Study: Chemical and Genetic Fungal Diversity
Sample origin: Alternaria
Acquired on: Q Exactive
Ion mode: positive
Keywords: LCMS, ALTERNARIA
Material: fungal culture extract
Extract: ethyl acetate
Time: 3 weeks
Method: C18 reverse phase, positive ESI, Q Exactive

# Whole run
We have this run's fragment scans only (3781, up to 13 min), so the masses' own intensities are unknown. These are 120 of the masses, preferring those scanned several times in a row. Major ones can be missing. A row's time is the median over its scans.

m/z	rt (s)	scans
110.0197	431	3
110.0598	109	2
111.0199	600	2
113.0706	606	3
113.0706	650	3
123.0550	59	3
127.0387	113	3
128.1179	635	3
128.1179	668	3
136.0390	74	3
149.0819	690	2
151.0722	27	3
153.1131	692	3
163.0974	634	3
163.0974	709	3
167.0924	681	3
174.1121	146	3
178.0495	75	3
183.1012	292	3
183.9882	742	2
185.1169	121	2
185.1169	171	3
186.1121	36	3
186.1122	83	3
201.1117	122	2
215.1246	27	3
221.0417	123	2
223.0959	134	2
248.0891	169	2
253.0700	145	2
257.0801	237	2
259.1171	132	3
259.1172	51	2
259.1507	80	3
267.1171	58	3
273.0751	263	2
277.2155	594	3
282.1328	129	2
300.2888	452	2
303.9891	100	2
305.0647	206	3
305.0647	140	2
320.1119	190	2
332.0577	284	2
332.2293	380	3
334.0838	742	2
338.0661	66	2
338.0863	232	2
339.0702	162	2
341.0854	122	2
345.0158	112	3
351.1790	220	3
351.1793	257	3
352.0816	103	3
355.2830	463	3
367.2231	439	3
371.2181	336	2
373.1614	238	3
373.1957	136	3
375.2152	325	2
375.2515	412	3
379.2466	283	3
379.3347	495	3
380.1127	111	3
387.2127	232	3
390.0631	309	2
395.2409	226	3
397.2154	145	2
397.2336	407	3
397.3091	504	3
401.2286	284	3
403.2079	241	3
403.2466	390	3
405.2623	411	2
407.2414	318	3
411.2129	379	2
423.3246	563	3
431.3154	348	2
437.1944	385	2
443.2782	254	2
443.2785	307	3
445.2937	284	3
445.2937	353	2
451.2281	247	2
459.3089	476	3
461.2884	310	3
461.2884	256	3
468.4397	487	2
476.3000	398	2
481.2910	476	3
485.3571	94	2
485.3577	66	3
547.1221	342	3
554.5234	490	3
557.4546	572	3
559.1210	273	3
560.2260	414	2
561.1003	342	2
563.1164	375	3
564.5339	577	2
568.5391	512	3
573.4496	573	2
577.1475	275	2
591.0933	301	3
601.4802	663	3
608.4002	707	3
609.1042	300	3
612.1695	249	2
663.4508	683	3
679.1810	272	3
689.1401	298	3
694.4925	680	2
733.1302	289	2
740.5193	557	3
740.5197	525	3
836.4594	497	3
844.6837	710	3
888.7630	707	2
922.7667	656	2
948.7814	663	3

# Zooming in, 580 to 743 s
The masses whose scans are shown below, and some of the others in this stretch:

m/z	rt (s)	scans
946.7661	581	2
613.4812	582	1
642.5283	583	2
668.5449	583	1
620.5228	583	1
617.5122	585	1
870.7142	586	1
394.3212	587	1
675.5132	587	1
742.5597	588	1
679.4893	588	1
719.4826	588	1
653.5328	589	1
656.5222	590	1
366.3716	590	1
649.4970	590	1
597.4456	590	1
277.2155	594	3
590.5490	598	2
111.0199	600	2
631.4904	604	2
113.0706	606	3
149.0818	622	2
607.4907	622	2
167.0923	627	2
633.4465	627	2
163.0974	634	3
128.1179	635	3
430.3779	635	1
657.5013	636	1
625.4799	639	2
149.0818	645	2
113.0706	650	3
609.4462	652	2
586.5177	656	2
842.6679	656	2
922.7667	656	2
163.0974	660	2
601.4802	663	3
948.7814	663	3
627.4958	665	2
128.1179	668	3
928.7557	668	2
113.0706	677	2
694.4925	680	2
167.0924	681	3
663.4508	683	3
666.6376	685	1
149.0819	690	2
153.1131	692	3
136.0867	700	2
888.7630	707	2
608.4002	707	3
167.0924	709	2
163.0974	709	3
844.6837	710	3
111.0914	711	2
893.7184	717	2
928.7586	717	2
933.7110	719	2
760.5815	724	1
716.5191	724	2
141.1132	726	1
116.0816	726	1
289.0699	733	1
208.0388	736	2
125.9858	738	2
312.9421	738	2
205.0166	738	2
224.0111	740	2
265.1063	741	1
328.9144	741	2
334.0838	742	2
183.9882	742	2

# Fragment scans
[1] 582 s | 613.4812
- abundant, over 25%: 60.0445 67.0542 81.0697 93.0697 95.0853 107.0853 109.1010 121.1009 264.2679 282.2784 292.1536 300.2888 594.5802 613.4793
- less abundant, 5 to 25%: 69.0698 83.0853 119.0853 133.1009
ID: Likely formula C39H66O6 ([M+H-H2O]+, ion C39H65O5+). Class: Glycerolipids. This scan alone may not settle the call.
Annotated peaks:
  613.4793 = C39H65O5+ precursor
  133.1009 = C10H13+
  119.0853 = C9H11+
  109.1010 = C8H13+
  107.0853 = C8H11+
  95.0853 = C7H11+
  93.0697 = C7H9+
  83.0853 = C6H11+
  81.0697 = C6H9+
  69.0698 = C5H9+
  67.0542 = C5H7+

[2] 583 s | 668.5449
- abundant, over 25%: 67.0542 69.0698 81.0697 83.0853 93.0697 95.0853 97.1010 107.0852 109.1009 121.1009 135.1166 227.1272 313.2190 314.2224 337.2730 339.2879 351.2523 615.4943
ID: Ion formula probably C39H74NO7+.
Annotated peaks:
  351.2523 = C21H35O4+
  339.2879 = C21H39O3+
  337.2730 = C21H37O3+
  314.2224 = C21H30O2+•
  227.1272 = C12H19O4+
  135.1166 = C10H15+
  109.1009 = C8H13+
  107.0852 = C8H11+
  97.1010 = C7H13+
  95.0853 = C7H11+
  93.0697 = C7H9+
  83.0853 = C6H11+
  81.0697 = C6H9+
  69.0698 = C5H9+
  67.0542 = C5H7+

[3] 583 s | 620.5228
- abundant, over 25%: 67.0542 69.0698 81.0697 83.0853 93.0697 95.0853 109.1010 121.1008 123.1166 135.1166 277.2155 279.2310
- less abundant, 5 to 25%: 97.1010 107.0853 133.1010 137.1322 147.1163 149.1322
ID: Likely formula C38H66O5 ([M+NH4]+, ion C38H70NO5+).
Annotated peaks:
  279.2310 = C18H31O2+
  277.2155 = C18H29O2+
  149.1322 = C11H17+
  147.1163 = C11H15+
  137.1322 = C10H17+
  135.1166 = C10H15+
  133.1010 = C10H13+
  123.1166 = C9H15+
  109.1010 = C8H13+
  107.0853 = C8H11+
  97.1010 = C7H13+
  95.0853 = C7H11+
  93.0697 = C7H9+
  83.0853 = C6H11+
  81.0697 = C6H9+
  69.0698 = C5H9+
  67.0542 = C5H7+

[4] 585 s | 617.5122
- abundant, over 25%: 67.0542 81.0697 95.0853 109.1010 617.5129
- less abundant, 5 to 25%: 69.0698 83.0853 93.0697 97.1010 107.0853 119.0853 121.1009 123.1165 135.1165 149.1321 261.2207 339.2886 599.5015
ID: Ion formula probably C39H69O5+.
Annotated peaks:
  617.5129 = C39H69O5+ precursor
  599.5015 = C39H67O4+ (loss of H2O)
  339.2886 = C21H39O3+
  261.2207 = C18H29O+
  149.1321 = C11H17+
  135.1165 = C10H15+
  123.1165 = C9H15+
  119.0853 = C9H11+
  109.1010 = C8H13+
  107.0853 = C8H11+
  97.1010 = C7H13+
  95.0853 = C7H11+
  93.0697 = C7H9+
  83.0853 = C6H11+
  81.0697 = C6H9+
  69.0698 = C5H9+
  67.0542 = C5H7+

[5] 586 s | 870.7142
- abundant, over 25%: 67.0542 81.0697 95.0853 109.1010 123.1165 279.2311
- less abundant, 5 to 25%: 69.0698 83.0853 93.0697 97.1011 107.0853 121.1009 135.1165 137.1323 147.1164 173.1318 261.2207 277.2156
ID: Fragments with one fitting formula: 173.1318 C13H17+, 147.1164 C11H15+, 137.1323 C10H17+, 135.1165 C10H15+, 123.1165 C9H15+, 109.1010 C8H13+, 107.0853 C8H11+, 97.1011 C7H13+, 95.0853 C7H11+, 93.0697 C7H9+, 83.0853 C6H11+, 81.0697 C6H9+, 69.0698 C5H9+, 67.0542 C5H7+. No formula scored well. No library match.

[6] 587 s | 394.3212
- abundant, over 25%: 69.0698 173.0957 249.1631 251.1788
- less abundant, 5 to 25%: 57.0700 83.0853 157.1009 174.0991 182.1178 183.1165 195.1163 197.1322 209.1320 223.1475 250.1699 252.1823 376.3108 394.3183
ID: Mass differences fit H2O to 376.3108. Fragments with one fitting formula: 157.1009 C12H13+, 83.0853 C6H11+, 69.0698 C5H9+, 57.0700 C4H9+. No formula scored well. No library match.

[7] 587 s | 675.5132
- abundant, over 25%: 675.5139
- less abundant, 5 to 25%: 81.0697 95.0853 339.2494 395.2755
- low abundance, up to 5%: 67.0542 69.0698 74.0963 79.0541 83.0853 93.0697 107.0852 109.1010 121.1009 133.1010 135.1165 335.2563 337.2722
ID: Ion formula probably C39H72NaO7+.
Annotated peaks:
  675.5139 = C39H72NaO7+ precursor
  395.2755 = C21H40NaO5+
  339.2494 = C18H36NaO4+
  337.2722 = C21H37O3+
  335.2563 = C21H35O3+
  135.1165 = C10H15+
  133.1010 = C10H13+
  109.1010 = C8H13+
  107.0852 = C8H11+
  95.0853 = C7H11+
  93.0697 = C7H9+
  83.0853 = C6H11+
  81.0697 = C6H9+
  79.0541 = C6H7+
  69.0698 = C5H9+
  67.0542 = C5H7+

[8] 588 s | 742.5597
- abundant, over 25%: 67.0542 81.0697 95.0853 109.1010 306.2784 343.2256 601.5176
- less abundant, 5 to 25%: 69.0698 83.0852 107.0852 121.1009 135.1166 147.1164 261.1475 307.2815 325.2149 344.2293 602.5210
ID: Fragments with one fitting formula: 147.1164 C11H15+, 135.1166 C10H15+, 109.1010 C8H13+, 107.0852 C8H11+, 95.0853 C7H11+, 83.0852 C6H11+, 81.0697 C6H9+, 69.0698 C5H9+, 67.0542 C5H7+. No formula scored well. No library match.

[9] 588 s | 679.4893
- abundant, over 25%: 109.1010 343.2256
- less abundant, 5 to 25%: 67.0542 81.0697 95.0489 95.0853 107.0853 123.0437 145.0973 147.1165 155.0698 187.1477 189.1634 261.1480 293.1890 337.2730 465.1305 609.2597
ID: Fragments with one fitting formula: 155.0698 C8H11O3+, 147.1165 C11H15+, 145.0973 C6H13N2O2+, 123.0437 C7H7O2+, 109.1010 C8H13+, 107.0853 C8H11+, 95.0853 C7H11+, 95.0489 C6H7O+, 81.0697 C6H9+, 67.0542 C5H7+. No formula scored well. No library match.

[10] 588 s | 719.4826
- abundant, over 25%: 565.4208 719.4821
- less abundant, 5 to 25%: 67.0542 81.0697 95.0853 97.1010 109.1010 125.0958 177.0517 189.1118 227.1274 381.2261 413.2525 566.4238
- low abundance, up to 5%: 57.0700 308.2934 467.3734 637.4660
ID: Fragments with one fitting formula: 125.0958 C8H13O+, 109.1010 C8H13+, 97.1010 C7H13+, 95.0853 C7H11+, 81.0697 C6H9+, 67.0542 C5H7+. Tentative formulas, best first: C40H67N2O9+, score 0.38. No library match.

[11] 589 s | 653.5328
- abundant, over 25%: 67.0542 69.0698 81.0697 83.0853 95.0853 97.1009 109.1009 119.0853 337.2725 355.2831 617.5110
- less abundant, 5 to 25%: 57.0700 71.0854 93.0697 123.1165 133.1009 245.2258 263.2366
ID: Ion formula probably C39H73O7+.
Annotated peaks:
  617.5110 = C39H69O5+ (loss of 2 H2O)
  355.2831 = C21H39O4+
  337.2725 = C21H37O3+
  263.2366 = C18H31O+
  245.2258 = C18H29+
  133.1009 = C10H13+
  123.1165 = C9H15+
  119.0853 = C9H11+
  109.1009 = C8H13+
  97.1009 = C7H13+
  95.0853 = C7H11+
  93.0697 = C7H9+
  83.0853 = C6H11+
  81.0697 = C6H9+
  71.0854 = C5H11+
  69.0698 = C5H9+
  67.0542 = C5H7+
  57.0700 = C4H9+

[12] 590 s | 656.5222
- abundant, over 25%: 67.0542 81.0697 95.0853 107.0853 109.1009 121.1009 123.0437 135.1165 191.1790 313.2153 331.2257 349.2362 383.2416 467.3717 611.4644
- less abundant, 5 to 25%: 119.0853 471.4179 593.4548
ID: Ion formula probably C41H70NO5+. Another ion of the same compound would help confirm this.
Annotated peaks:
  611.4644 = C39H63O5+ (loss of C2H7N)
  593.4548 = C39H61O4+
  471.4179 = C32H55O2+
  467.3717 = C28H51O5+
  349.2362 = C21H33O4+
  331.2257 = C21H31O3+
  313.2153 = C21H29O2+
  191.1790 = C14H23+
  135.1165 = C10H15+
  123.0437 = C7H7O2+
  119.0853 = C9H11+
  109.1009 = C8H13+
  107.0853 = C8H11+
  95.0853 = C7H11+
  81.0697 = C6H9+
  67.0542 = C5H7+

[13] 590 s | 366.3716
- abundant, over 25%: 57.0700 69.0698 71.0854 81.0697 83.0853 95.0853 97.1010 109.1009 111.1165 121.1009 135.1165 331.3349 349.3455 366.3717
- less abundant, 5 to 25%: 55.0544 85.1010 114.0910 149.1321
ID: Likely formula C24H47NO ([M+H]+, ion C24H48NO+). Class: Fatty Acyls.
Annotated peaks:
  366.3717 = C24H48NO+ precursor
  349.3455 = C24H45O+ (loss of NH3)
  331.3349 = C24H43+ (loss of H2O + NH3)
  149.1321 = C11H17+
  135.1165 = C10H15+
  114.0910 = C6H12NO+
  111.1165 = C8H15+
  109.1009 = C8H13+
  97.1010 = C7H13+
  95.0853 = C7H11+
  85.1010 = C6H13+
  83.0853 = C6H11+
  81.0697 = C6H9+
  71.0854 = C5H11+
  69.0698 = C5H9+
  57.0700 = C4H9+
  55.0544 = C4H7+

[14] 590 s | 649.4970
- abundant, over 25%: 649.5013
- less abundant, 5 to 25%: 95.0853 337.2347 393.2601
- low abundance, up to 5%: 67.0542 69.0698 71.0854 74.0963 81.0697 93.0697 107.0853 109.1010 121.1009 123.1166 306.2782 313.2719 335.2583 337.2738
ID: Fragments with one fitting formula: 123.1166 C9H15+, 109.1010 C8H13+, 107.0853 C8H11+, 95.0853 C7H11+, 93.0697 C7H9+, 81.0697 C6H9+, 74.0963 C4H12N+, 71.0854 C5H11+, 69.0698 C5H9+, 67.0542 C5H7+. No formula scored well. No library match.

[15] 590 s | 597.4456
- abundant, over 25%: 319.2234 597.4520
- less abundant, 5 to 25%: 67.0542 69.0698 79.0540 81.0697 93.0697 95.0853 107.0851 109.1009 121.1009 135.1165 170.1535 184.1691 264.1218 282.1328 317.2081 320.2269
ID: Ion formula probably C36H62NaO5+. This scan alone may not settle the call.
Annotated peaks:
  597.4520 = C36H62NaO5+ precursor
  319.2234 = C18H32NaO3+
  317.2081 = C18H30NaO3+
  135.1165 = C10H15+
  109.1009 = C8H13+
  107.0851 = C8H11+
  95.0853 = C7H11+
  93.0697 = C7H9+
  81.0697 = C6H9+
  79.0540 = C6H7+
  69.0698 = C5H9+
  67.0542 = C5H7+

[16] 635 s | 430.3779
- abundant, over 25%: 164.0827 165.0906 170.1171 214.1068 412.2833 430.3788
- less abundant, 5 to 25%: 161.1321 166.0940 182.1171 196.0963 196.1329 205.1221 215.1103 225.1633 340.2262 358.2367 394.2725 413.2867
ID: Fragments with one fitting formula: 170.1171 C9H16NO2+, 161.1321 C12H17+. No formula scored well. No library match.

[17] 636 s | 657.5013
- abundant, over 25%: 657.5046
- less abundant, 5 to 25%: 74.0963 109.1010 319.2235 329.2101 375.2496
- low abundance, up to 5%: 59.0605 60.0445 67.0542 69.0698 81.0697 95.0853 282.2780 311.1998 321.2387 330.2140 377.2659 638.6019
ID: Ion formula probably C39H70NaO6+.
Annotated peaks:
  657.5046 = C39H70NaO6+ precursor
  377.2659 = C21H38NaO4+
  375.2496 = C21H36NaO4+
  329.2101 = C21H29O3+
  321.2387 = C18H34NaO3+
  319.2235 = C18H32NaO3+
  311.1998 = C21H27O2+
  109.1010 = C8H13+
  95.0853 = C7H11+
  81.0697 = C6H9+
  69.0698 = C5H9+
  67.0542 = C5H7+

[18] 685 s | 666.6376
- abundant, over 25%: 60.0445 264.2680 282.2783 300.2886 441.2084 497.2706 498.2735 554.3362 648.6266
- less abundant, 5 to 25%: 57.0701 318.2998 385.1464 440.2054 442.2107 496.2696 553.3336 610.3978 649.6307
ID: Likely formula C42H83NO4 ([M+H]+, ion C42H84NO4+). Class: Sphingolipids.
Annotated peaks:
  648.6266 = C42H82NO3+ (loss of H2O)
  318.2998 = C18H40NO3+
  300.2886 = C18H38NO2+
  282.2783 = C18H36NO+
  264.2680 = C18H34N+
  60.0445 = C2H6NO+
  57.0701 = C4H9+

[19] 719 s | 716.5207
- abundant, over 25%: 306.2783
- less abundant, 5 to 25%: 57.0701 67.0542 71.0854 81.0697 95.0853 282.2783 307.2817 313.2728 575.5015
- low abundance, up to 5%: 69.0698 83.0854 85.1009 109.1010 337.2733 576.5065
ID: [M+H]+ of PE 34:2, C39H74NO8P.
Annotated peaks:
  575.5015 = C37H67O4+
  313.2728 = C19H37O3+
  306.2783 = C20H36NO+
  282.2783 = C18H36NO+
  109.1010 = C8H13+
  95.0853 = C7H11+
  85.1009 = C6H13+
  81.0697 = C6H9+
  71.0854 = C5H11+
  67.0542 = C5H7+
  57.0701 = C4H9+

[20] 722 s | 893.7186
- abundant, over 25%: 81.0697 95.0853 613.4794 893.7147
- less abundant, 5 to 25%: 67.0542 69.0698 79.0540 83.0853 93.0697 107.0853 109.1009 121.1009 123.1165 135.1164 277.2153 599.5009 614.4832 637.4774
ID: Ion formula probably C55H98NaO7+.
Annotated peaks:
  893.7147 = C55H98NaO7+ precursor
  637.4774 = C39H66NaO5+
  277.2153 = C18H29O2+
  135.1164 = C10H15+
  123.1165 = C9H15+
  109.1009 = C8H13+
  107.0853 = C8H11+
  95.0853 = C7H11+
  93.0697 = C7H9+
  83.0853 = C6H11+
  81.0697 = C6H9+
  79.0540 = C6H7+
  69.0698 = C5H9+
  67.0542 = C5H7+

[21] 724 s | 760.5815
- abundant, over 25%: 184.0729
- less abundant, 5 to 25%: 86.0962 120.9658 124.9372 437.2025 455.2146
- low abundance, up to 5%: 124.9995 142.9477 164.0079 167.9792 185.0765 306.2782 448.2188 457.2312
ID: Fragments are those of a phosphatidylcholine. Mass fits PC 34:1, C42H82NO8P, as [M+H]+.
Annotated peaks:
  184.0729 = C5H15NO4P+
  86.0962 = C5H12N+

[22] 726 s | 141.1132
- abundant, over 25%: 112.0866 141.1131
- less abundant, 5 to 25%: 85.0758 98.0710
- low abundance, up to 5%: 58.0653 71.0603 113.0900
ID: Methenamine, C6H12N4, [M+H]+, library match (level 2). SMILES C1N2CN3CN1CN(C2)C3 A positional isomer or stereoisomer could give the same spectrum. (Organoheterocyclic compounds / Triazinanes).
Annotated peaks:
  141.1131 = C6H13N4+ precursor
  112.0866 = C5H10N3+ (loss of CH3N)
  98.0710 = C4H8N3+ (loss of C2H5N)
  85.0758 = C4H9N2+ (loss of C2H4N2)
  71.0603 = C3H7N2+ (loss of C3H6N2)
  58.0653 = C3H8N+ (loss of C3H5N3)

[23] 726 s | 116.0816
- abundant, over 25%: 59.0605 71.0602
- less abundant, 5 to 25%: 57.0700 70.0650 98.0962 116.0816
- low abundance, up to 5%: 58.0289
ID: Likely formula C4H9N3O ([M+H]+, ion C4H10N3O+).
Annotated peaks:
  116.0816 = C4H10N3O+ precursor
  71.0602 = C3H7N2+ (loss of CH3NO)
  59.0605 = C2H7N2+ (loss of C2H3NO)
Possible structures for C4H9N3O [M+H]+ (probability):
  5-amino-1,3-diazinan-4-one, NC1CNCNC1=O 13%
  other 87%

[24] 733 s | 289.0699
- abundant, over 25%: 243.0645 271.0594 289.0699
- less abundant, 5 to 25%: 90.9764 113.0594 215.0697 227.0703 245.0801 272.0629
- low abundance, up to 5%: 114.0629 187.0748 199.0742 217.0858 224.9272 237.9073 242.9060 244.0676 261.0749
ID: Likely formula C15H12O6 ([M+H]+, ion C15H13O6+).
Annotated peaks:
  289.0699 = C15H13O6+ precursor
  271.0594 = C15H11O5+ (loss of H2O)
  245.0801 = C14H13O4+ (loss of CO2)
  243.0645 = C14H11O4+ (loss of CH2O2)
  227.0703 = C14H11O3+ (loss of CH2O3)
  215.0697 = C13H11O3+ (loss of C2H2O3)
  199.0742 = C13H11O2+ (loss of C2H2O4)
  187.0748 = C12H11O2+
Possible structures for C15H12O6 [M+H]+ (probability):
  Dehydroaltenusin, COc1cc(O)c2c(c1)C1=CC(=O)C(O)=CC1(C)OC2=O 30%
  COc1cc(O)c2c(c1)C1(C=C(O)C(=O)C=C1C)OC2=O 12%
  Alterlactone, COc1cc(O)c2c(c1)-c1cc(O)c(O)cc1COC2=O 7%
  COc1cc(O)c2c(c1)C(=O)C1=C(C(=O)OC(C)C1)C2=O 3%
  other 48%

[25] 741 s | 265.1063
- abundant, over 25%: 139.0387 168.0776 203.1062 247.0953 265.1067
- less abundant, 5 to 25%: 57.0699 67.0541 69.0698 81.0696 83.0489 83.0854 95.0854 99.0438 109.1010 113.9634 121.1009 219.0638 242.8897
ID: The ion is C14H17O5+.
Annotated peaks:
  265.1067 = C14H17O5+ precursor
  247.0953 = C14H15O4+ (loss of H2O)
  219.0638 = C12H11O4+ (loss of C2H6O)
  203.1062 = C13H15O2+ (loss of CH2O3)
  168.0776 = C9H12O3+•
  139.0387 = C7H7O3+
  109.1010 = C8H13+
  99.0438 = C5H7O2+
  95.0854 = C7H11+
  83.0854 = C6H11+
  83.0489 = C5H7O+
  81.0696 = C6H9+
  69.0698 = C5H9+
  67.0541 = C5H7+
  57.0699 = C4H9+

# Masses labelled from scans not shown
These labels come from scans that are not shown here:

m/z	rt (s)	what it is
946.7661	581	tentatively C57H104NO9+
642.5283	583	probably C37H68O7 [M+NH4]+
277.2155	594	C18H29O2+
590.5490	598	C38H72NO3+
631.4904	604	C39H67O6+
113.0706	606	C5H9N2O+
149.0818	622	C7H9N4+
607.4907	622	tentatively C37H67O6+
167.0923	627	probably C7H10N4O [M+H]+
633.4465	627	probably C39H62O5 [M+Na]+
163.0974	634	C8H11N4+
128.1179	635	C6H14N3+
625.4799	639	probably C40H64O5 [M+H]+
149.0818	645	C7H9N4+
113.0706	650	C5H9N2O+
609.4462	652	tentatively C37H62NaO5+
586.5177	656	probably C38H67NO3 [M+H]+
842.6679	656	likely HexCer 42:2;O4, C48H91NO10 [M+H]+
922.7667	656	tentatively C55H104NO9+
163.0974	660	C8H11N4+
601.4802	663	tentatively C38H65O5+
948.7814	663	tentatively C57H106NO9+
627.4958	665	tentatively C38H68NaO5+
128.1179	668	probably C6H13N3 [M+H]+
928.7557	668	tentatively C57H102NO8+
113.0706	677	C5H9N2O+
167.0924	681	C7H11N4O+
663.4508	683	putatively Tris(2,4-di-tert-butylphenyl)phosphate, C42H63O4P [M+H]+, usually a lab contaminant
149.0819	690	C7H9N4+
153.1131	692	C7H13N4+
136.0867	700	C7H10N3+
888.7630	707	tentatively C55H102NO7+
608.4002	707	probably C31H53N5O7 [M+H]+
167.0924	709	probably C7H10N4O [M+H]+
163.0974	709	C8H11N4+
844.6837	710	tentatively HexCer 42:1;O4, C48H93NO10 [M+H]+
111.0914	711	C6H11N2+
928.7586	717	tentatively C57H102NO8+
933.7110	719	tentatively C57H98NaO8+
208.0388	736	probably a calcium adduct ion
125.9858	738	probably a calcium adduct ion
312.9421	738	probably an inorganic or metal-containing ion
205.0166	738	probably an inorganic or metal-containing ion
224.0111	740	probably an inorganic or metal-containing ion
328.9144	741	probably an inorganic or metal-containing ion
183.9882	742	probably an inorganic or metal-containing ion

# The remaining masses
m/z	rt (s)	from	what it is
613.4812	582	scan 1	probably C39H66O6 [M+H-H2O]+
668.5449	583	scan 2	tentatively C39H74NO7+
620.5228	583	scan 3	probably C38H66O5 [M+NH4]+
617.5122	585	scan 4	tentatively C39H69O5+
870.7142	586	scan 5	unknown
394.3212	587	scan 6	unknown
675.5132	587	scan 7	tentatively C39H72NaO7+
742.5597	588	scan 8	unknown
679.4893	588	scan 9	unknown
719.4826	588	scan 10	unknown
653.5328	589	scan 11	tentatively C39H73O7+
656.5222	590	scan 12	tentatively C41H70NO5+
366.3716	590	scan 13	probably C24H47NO [M+H]+
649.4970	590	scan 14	unknown
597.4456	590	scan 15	tentatively C36H62NaO5+
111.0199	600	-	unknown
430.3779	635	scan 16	unknown
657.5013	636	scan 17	tentatively C39H70NaO6+
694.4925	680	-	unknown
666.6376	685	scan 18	probably C42H83NO4 [M+H]+
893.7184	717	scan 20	tentatively C55H98NaO7+
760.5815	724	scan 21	PC 34:1, C42H82NO8P [M+H]+
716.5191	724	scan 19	PE 34:2, C39H74NO8P [M+H]+
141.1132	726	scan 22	putatively Methenamine, C6H12N4 [M+H]+, usually a lab contaminant
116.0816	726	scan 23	probably C4H9N3O [M+H]+
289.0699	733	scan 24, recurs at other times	probably C15H12O6 [M+H]+ (perhaps background, or a peak's tail)
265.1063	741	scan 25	C14H17O5+
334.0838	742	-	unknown